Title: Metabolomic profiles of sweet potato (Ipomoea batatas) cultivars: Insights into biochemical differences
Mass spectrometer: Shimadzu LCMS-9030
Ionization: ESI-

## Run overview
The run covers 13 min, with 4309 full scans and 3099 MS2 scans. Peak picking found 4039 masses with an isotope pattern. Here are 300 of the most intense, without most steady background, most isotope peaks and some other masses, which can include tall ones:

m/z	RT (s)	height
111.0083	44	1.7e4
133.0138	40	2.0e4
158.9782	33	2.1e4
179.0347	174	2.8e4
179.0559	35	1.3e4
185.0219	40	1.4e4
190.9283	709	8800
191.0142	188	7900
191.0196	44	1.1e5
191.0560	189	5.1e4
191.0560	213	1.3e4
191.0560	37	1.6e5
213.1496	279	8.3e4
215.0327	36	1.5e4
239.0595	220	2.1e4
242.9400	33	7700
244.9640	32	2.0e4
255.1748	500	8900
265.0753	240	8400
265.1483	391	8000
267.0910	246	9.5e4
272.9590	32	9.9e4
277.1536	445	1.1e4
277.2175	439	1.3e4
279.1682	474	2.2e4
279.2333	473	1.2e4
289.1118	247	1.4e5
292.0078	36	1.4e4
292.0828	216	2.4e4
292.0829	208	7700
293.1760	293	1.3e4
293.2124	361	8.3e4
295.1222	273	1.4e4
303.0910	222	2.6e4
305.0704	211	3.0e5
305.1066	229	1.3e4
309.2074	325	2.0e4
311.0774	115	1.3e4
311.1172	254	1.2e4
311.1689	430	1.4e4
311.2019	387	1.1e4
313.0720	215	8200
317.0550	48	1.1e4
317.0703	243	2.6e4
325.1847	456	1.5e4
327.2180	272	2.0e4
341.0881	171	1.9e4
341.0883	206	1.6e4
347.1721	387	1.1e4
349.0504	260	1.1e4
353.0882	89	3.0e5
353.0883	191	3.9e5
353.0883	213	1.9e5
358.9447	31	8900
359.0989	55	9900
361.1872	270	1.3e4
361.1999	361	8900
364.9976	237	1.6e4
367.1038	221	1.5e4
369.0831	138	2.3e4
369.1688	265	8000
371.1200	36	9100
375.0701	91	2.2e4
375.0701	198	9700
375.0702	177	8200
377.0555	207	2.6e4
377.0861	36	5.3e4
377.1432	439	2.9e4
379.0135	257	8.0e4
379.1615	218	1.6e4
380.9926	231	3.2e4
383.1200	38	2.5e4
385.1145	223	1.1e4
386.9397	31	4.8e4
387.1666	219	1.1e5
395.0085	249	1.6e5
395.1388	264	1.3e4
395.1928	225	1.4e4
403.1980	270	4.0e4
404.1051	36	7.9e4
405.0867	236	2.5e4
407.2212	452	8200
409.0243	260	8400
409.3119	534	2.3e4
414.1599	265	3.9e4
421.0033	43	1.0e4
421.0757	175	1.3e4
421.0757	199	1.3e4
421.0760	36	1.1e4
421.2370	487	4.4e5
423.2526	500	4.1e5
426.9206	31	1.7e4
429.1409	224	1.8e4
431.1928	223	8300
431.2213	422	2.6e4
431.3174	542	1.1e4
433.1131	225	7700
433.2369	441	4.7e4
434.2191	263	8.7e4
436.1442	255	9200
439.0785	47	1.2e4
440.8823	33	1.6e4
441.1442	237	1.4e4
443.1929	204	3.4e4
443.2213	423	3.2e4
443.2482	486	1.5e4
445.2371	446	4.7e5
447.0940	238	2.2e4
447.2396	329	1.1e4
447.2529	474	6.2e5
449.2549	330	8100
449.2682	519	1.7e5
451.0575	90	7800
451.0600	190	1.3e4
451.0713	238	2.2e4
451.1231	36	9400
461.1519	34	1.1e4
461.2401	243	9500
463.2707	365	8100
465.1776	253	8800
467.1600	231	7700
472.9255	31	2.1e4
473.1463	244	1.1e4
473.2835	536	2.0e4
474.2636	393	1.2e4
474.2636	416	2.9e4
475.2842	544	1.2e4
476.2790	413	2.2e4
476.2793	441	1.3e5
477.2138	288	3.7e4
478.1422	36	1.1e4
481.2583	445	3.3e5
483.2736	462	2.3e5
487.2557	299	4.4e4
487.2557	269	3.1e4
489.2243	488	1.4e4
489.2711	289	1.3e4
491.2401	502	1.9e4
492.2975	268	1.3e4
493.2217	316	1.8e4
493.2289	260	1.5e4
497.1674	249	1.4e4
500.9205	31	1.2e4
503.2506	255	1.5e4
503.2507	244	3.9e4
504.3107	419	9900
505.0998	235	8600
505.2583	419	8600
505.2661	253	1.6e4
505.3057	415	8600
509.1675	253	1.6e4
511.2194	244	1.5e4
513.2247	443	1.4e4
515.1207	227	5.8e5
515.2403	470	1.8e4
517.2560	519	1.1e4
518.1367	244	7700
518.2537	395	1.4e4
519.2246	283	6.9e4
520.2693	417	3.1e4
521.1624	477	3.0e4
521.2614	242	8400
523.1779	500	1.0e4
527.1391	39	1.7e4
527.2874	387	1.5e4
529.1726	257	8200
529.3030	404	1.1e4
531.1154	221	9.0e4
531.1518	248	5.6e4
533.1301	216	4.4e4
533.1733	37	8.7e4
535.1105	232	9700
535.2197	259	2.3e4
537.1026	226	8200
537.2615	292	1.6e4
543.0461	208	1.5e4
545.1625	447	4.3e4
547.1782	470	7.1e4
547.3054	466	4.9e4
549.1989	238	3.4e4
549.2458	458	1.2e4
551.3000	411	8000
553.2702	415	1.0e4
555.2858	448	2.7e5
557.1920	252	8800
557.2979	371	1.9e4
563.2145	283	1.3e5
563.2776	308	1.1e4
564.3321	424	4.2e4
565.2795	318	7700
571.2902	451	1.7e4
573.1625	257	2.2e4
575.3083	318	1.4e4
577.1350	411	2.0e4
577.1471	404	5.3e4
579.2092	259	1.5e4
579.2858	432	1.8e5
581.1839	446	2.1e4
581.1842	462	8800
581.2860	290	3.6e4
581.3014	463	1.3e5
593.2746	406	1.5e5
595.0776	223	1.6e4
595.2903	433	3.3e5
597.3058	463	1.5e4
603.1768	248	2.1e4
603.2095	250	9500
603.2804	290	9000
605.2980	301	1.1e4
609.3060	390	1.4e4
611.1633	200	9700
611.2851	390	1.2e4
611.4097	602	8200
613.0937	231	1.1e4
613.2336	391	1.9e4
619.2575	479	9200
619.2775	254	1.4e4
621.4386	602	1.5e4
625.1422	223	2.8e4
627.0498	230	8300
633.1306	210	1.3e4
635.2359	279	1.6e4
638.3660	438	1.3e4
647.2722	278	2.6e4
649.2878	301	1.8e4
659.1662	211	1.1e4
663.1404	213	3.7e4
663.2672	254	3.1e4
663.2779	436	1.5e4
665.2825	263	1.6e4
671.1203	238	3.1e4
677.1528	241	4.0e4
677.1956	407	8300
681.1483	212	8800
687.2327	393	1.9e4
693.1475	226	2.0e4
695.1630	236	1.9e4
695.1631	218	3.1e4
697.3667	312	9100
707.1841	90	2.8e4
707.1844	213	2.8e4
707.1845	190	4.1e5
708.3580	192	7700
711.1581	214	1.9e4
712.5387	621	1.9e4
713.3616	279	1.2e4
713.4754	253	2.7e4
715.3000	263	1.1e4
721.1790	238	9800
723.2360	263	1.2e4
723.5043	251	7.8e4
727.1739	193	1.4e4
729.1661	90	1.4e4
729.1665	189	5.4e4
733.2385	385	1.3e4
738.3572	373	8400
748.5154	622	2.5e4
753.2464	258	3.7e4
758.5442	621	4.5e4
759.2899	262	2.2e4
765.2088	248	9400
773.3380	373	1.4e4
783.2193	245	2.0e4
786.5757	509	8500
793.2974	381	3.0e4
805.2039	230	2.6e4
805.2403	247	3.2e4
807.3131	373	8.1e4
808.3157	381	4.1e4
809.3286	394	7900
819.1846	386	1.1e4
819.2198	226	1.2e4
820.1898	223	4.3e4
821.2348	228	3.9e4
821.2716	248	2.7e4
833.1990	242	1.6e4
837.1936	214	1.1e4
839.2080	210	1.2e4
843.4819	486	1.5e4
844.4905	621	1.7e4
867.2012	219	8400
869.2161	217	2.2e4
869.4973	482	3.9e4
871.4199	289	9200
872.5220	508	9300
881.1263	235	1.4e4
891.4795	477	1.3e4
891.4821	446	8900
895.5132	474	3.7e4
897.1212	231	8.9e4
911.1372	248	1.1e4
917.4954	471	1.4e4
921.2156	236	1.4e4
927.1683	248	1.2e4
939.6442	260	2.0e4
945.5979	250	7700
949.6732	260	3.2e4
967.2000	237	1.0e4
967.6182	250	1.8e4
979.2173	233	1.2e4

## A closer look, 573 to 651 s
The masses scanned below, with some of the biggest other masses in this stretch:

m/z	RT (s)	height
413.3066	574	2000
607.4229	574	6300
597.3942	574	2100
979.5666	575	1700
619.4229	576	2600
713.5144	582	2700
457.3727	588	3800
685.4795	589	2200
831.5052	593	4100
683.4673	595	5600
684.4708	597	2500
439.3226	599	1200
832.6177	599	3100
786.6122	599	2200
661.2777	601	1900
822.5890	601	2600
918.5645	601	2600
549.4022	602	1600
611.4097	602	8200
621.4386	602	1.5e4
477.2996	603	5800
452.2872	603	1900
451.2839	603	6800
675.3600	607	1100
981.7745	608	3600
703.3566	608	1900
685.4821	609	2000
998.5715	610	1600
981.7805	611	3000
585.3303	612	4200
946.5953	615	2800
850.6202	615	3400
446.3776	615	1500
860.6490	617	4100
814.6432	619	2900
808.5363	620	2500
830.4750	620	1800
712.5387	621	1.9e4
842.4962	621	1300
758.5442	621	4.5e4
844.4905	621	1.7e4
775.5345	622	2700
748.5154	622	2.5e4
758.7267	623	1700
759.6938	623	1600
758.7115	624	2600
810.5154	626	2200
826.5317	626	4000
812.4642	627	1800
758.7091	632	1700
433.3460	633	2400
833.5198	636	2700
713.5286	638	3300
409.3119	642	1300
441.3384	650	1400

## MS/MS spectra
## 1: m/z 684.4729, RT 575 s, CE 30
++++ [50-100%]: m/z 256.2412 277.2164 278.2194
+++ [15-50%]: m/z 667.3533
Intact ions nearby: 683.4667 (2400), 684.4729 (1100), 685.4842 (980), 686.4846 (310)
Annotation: Ion formula C38H68O8P-; adduct and structure open. What was isolated is the M+1 isotope of that ion.

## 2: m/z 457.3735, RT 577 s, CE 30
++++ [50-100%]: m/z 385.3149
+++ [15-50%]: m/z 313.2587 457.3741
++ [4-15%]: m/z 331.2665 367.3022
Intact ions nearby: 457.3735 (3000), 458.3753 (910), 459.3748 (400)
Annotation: Candidate ion formulas, none certain: C27H53O3S- 0.22.

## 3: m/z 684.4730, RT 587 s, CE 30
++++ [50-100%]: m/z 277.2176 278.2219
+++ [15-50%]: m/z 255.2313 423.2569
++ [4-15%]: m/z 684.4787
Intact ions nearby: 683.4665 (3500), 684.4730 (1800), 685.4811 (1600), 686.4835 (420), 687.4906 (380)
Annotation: Ion formula C38H68O8P-; adduct and structure open. What was isolated is the M+1 isotope of that ion.

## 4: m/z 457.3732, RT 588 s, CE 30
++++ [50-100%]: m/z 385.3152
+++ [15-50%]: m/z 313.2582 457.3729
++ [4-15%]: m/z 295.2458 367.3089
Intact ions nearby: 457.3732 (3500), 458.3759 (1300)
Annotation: Candidate ion formulas, none certain: C27H53O3S- 0.15.

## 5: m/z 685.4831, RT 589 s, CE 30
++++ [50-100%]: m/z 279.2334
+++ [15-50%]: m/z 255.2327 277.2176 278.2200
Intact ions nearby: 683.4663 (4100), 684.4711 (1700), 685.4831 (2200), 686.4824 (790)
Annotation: Tentatively the lipid PA 35:2 (C38H71O8P, [M-H]-).
Peaks: 255.2327 C16H31O2- | 277.2176 C18H29O2- | 279.2334 C18H31O2-

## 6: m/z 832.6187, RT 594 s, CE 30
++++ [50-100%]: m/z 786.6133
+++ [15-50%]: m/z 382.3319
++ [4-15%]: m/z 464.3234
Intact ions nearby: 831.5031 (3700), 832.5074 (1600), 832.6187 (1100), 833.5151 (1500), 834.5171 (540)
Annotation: Tentative composition C45H86NO12-. The spectrum may be mixed.

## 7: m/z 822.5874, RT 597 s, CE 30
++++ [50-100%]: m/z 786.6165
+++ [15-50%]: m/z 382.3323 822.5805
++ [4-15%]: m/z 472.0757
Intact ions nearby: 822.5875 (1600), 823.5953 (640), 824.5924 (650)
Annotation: Appears at about the same time as scan 6, and together they fit one molecule, C44H85NO10, as [M+HCOO]- there and [M+Cl]- here. So this ion is probably C44H85ClNO10-.

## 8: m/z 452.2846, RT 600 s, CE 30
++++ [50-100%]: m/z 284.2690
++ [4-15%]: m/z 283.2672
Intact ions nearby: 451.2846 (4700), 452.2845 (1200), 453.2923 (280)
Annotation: Tentative composition C22H44O7P-. What was isolated is the M+1 isotope of that ion.

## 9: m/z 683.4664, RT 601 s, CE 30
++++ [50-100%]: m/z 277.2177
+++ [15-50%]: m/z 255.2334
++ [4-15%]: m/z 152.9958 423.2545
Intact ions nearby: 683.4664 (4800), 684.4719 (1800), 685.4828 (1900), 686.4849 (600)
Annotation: Likely formula C38H69O8P ([M-H]-, ion C38H68O8P-). Likely class: Glycerophospholipids.
Peaks: 152.9958 C3H6O5P- | 255.2334 C16H31O2- | 277.2177 C18H29O2-
Possible structures for C38H69O8P [M-H]- (probability): CCCCCC=CCC=CCC=CCCCCC(=O)OC(COC(=O)CCCCCCCCCCCCCCC)COP(=O)(O)OC (in silico): 0.10 | CCC=CCC=CCC=CCCCCCCCC(=O)OCC(COP(=O)(O)OC)OC(=O)CCCCCCCCCCCCCCC (in silico): 0.07 | none of these: 0.83

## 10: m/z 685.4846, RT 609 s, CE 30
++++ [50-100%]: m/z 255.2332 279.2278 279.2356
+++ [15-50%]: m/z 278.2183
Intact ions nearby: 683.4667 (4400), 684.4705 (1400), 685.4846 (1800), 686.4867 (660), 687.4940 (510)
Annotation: Ion formula C38H70O8P-; adduct and structure open. This scan alone may not settle the call.

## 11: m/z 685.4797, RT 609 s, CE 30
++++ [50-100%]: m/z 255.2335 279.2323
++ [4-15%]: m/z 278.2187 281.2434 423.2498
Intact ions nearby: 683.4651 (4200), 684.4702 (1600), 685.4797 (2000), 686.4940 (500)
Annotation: Likely formula C38H71O8P ([M-H]-, ion C38H70O8P-).
Peaks: 255.2335 C16H31O2- | 279.2323 C18H31O2- | 423.2498 C20H40O7P-
Possible structures for C38H71O8P [M-H]- (probability): CCCCCC=CCC=CCCCCCCCC(=O)OCC(COP(=O)(O)OC)OC(=O)CCCCCCCCCCCCCCC (in silico): 0.13 | CCCCCCC=CCCCCCCCC(=O)OCC(COP(=O)(O)OC)OC(=O)CCCCCCCC=CCCCCCCCC: 0.11 | CCCCCCCC=CCCCCCCCC(=O)OCC(COP(=O)(O)OC)OC(=O)CCCCCCCC=CCCCCCCC: 0.04 | none of these: 0.72

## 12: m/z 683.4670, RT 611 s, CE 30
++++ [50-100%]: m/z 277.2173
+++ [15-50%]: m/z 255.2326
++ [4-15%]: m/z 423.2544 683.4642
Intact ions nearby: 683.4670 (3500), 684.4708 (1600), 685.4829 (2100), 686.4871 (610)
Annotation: Likely formula C38H69O8P ([M-H]-, ion C38H68O8P-). Likely class: Glycerophospholipids.
Peaks: 255.2326 C16H31O2- | 277.2173 C18H29O2- | 683.4642 C38H68O8P- precursor
Possible structures for C38H69O8P [M-H]- (probability): CCCCCC=CCC=CCC=CCCCCC(=O)OC(COC(=O)CCCCCCCCCCCCCCC)COP(=O)(O)OC (in silico): 0.10 | CCC=CCC=CCC=CCCCCCCCC(=O)OCC(COP(=O)(O)OC)OC(=O)CCCCCCCCCCCCCCC (in silico): 0.07 | none of these: 0.83

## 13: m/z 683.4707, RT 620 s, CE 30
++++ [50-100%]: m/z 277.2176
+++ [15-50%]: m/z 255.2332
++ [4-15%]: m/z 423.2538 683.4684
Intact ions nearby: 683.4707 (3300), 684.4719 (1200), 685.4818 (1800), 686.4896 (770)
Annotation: Likely formula C38H69O8P ([M-H]-, ion C38H68O8P-).
Peaks: 255.2332 C16H31O2- | 277.2176 C18H29O2- | 683.4684 C38H68O8P- precursor
Possible structures for C38H69O8P [M-H]- (probability): CCCCCC=CCC=CCC=CCCCCC(=O)OC(COC(=O)CCCCCCCCCCCCCCC)COP(=O)(O)OC (in silico): 0.10 | CCC=CCC=CCC=CCCCCCCCC(=O)OCC(COP(=O)(O)OC)OC(=O)CCCCCCCCCCCCCCC (in silico): 0.07 | none of these: 0.83

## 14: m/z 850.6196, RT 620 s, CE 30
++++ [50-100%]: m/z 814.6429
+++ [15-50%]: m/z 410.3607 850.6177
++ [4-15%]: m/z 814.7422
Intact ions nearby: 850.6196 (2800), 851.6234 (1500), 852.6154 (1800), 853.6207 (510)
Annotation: Tentatively the lipid HexCer 40:1;O4 (C46H89NO10, [M+Cl]-). Another ion of the same compound would help confirm this.
Peaks: 814.6429 C46H88NO10- (loss of HCl) | 850.6177 C46H89ClNO10- precursor

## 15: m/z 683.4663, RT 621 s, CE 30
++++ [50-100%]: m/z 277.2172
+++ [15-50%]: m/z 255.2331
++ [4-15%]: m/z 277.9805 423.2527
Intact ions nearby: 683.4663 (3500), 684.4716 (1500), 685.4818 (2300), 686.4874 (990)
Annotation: Likely formula C38H69O8P ([M-H]-, ion C38H68O8P-). Likely class: Glycerophospholipids.
Peaks: 255.2331 C16H31O2- | 277.2172 C18H29O2- | 423.2527 C20H40O7P-
Possible structures for C38H69O8P [M-H]- (probability): CCCCCC=CCC=CCC=CCCCCC(=O)OC(COC(=O)CCCCCCCCCCCCCCC)COP(=O)(O)OC (in silico): 0.10 | CCC=CCC=CCC=CCCCCCCCC(=O)OCC(COP(=O)(O)OC)OC(=O)CCCCCCCCCCCCCCC (in silico): 0.07 | none of these: 0.83

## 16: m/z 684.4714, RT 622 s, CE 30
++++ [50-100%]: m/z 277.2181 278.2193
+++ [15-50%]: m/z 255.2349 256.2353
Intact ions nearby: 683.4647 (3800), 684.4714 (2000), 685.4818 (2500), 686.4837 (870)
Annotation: Ion formula C38H68O8P-; adduct and structure open. What was isolated is the M+1 isotope of that ion.

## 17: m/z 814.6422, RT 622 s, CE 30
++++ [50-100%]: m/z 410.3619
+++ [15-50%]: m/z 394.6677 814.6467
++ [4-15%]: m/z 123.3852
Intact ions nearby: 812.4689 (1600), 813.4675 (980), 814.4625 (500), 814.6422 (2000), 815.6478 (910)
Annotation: Comes out with scan 14, and the two masses fit one molecule, C46H89NO10, as [M+Cl]- there and [M-H]- here. Tentatively the lipid HexCer 40:1;O4 (C46H89NO10, [M-H]-). This scan alone may not settle the call.
Peaks: 410.3619 C25H48NO3- | 814.6467 C46H88NO10- precursor

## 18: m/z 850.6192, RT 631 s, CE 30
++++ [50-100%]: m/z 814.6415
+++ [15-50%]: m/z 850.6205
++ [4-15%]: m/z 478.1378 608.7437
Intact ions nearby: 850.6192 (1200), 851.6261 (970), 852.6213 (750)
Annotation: Tentatively the lipid HexCer 40:1;O4 (C46H89NO10, [M+Cl]-). Another ion of the same compound would help confirm this.
Peaks: 814.6415 C46H88NO10- (loss of HCl) | 850.6205 C46H89ClNO10- precursor

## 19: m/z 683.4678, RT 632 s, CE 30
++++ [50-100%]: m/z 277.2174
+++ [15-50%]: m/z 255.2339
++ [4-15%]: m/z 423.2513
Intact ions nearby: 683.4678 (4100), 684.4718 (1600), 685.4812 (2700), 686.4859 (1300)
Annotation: Likely formula C38H69O8P ([M-H]-, ion C38H68O8P-). Likely class: Glycerophospholipids.
Peaks: 277.2174 C18H29O2- | 423.2513 C20H40O7P-
Possible structures for C38H69O8P [M-H]- (probability): CCCCCC=CCC=CCC=CCCCCC(=O)OC(COC(=O)CCCCCCCCCCCCCCC)COP(=O)(O)OC (in silico): 0.10 | CCC=CCC=CCC=CCCCCCCCC(=O)OCC(COP(=O)(O)OC)OC(=O)CCCCCCCCCCCCCCC (in silico): 0.07 | none of these: 0.83

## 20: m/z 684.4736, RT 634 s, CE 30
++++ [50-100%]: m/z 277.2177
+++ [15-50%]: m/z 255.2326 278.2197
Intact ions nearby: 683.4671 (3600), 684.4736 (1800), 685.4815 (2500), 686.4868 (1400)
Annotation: Likely the lipid PA 35:3 (C38H69O8P, [M-H]-). What was isolated is the M+1 isotope of that ion.

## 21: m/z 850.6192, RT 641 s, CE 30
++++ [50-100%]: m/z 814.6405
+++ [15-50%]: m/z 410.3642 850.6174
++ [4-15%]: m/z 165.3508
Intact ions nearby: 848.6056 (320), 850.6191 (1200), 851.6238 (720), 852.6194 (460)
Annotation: Tentatively the lipid HexCer 40:1;O4 (C46H89NO10, [M+Cl]-). Another ion of the same compound would help confirm this.
Peaks: 410.3642 C25H48NO3- | 814.6405 C46H88NO10- (loss of HCl) | 850.6174 C46H89ClNO10- precursor

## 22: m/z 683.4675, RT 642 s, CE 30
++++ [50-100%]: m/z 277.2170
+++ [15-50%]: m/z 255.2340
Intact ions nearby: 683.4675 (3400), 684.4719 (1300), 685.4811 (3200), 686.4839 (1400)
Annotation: Likely formula C38H69O8P ([M-H]-, ion C38H68O8P-). Likely class: Glycerophospholipids.
Peaks: 277.2170 C18H29O2-
Possible structures for C38H69O8P [M-H]- (probability): CCC=CCC=CCC=CCCCCCCCC(=O)OC(COC(=O)CCCCCCCCCCCCCCC)COP(=O)(O)OC: 0.28 | CCC=CCC=CCC=CCCCCCCCC(=O)OCC(COP(=O)(O)OC)OC(=O)CCCCCCCCCCCCCCC (in silico): 0.04 | none of these: 0.68

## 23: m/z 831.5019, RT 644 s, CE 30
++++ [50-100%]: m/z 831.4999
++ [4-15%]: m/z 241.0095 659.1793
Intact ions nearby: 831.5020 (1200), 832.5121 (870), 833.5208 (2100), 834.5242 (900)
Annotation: Ion formula C43H76O13P-; adduct and structure open. This scan alone may not settle the call.

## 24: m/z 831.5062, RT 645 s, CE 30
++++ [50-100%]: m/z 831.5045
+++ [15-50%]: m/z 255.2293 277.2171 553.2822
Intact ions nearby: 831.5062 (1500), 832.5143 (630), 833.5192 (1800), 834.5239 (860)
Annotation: Ion formula C43H76O13P-; adduct and structure open. This scan alone may not settle the call.

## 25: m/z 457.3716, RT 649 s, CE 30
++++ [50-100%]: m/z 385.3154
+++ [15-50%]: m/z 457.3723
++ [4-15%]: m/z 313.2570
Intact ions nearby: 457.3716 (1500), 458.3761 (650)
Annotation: Tentative composition C30H49O3-. This scan alone may not settle the call. Much of the strong signal is not assigned to this ion.

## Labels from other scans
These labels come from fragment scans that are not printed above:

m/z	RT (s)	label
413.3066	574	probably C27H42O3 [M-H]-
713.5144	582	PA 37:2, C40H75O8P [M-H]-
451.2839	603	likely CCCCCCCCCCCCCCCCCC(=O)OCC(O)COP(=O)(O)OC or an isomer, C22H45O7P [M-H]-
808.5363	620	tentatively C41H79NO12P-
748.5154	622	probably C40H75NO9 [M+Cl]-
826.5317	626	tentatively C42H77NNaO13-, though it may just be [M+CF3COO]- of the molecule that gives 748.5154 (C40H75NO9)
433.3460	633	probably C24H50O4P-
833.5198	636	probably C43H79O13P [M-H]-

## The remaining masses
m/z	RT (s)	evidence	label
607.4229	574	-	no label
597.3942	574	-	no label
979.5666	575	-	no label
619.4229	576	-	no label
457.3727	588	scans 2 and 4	no label
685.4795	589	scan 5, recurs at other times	tentatively PA 35:2, C38H71O8P [M-H]- (perhaps background, or a peak's tail)
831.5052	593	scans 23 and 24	probably C43H76O13P-
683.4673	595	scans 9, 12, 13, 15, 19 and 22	probably C38H69O8P [M-H]-
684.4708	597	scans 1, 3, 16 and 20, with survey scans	probably an isotope peak of 683.4673
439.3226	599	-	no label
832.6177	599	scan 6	tentatively C45H86NO12- (the spectrum may be mixed), which with 786.6122 and 822.5890 fits [M+HCOO]- of C44H85NO10
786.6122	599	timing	probably [M-H]- of the molecule that gives 832.6177 (tentatively C44H85NO10)
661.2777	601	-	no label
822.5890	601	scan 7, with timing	probably [M+Cl]- of the molecule that gives 832.6177 (tentatively C44H85NO10)
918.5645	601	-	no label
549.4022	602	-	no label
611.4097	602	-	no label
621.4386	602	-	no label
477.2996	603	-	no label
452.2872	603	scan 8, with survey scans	probably an isotope peak of 451.2839
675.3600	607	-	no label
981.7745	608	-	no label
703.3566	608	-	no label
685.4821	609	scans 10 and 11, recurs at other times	probably C38H71O8P [M-H]- (perhaps background, or a peak's tail)
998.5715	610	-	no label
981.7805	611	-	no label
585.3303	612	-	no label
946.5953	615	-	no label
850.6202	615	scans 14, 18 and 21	tentatively HexCer 40:1;O4, C46H89NO10 [M+Cl]-
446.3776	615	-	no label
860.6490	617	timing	probably [M+HCOO]- of the molecule that gives 850.6202 (tentatively HexCer 40:1;O4)
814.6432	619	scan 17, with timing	probably [M-H]- of the molecule that gives 850.6202 (tentatively HexCer 40:1;O4)
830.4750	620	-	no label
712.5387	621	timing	probably [M-H]- of the molecule that gives 748.5154 (C40H75NO9)
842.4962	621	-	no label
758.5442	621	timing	probably [M+HCOO]- of the molecule that gives 748.5154 (C40H75NO9)
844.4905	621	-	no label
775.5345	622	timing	probably [M+NO3]- of the molecule that gives 748.5154 (C40H75NO9)
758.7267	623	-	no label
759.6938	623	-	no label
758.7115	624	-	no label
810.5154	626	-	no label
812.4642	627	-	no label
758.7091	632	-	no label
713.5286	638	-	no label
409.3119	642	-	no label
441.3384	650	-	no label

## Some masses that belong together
- At 599 s, 3 masses probably come from one molecule, C44H85NO10: 832.6177 [M+HCOO]-, 786.6122 [M-H]- and 822.5890 [M+Cl]-.
- At 615 s, 3 masses probably come from one molecule, tentatively HexCer 40:1;O4 (C46H89NO10): 850.6202 [M+Cl]-, 814.6432 [M-H]- and 860.6490 [M+HCOO]-.
- At 622 s, 4 masses probably come from one molecule, C40H75NO9: 748.5154 [M+Cl]-, 712.5387 [M-H]-, 758.5442 [M+HCOO]- and 775.5345 [M+NO3]-.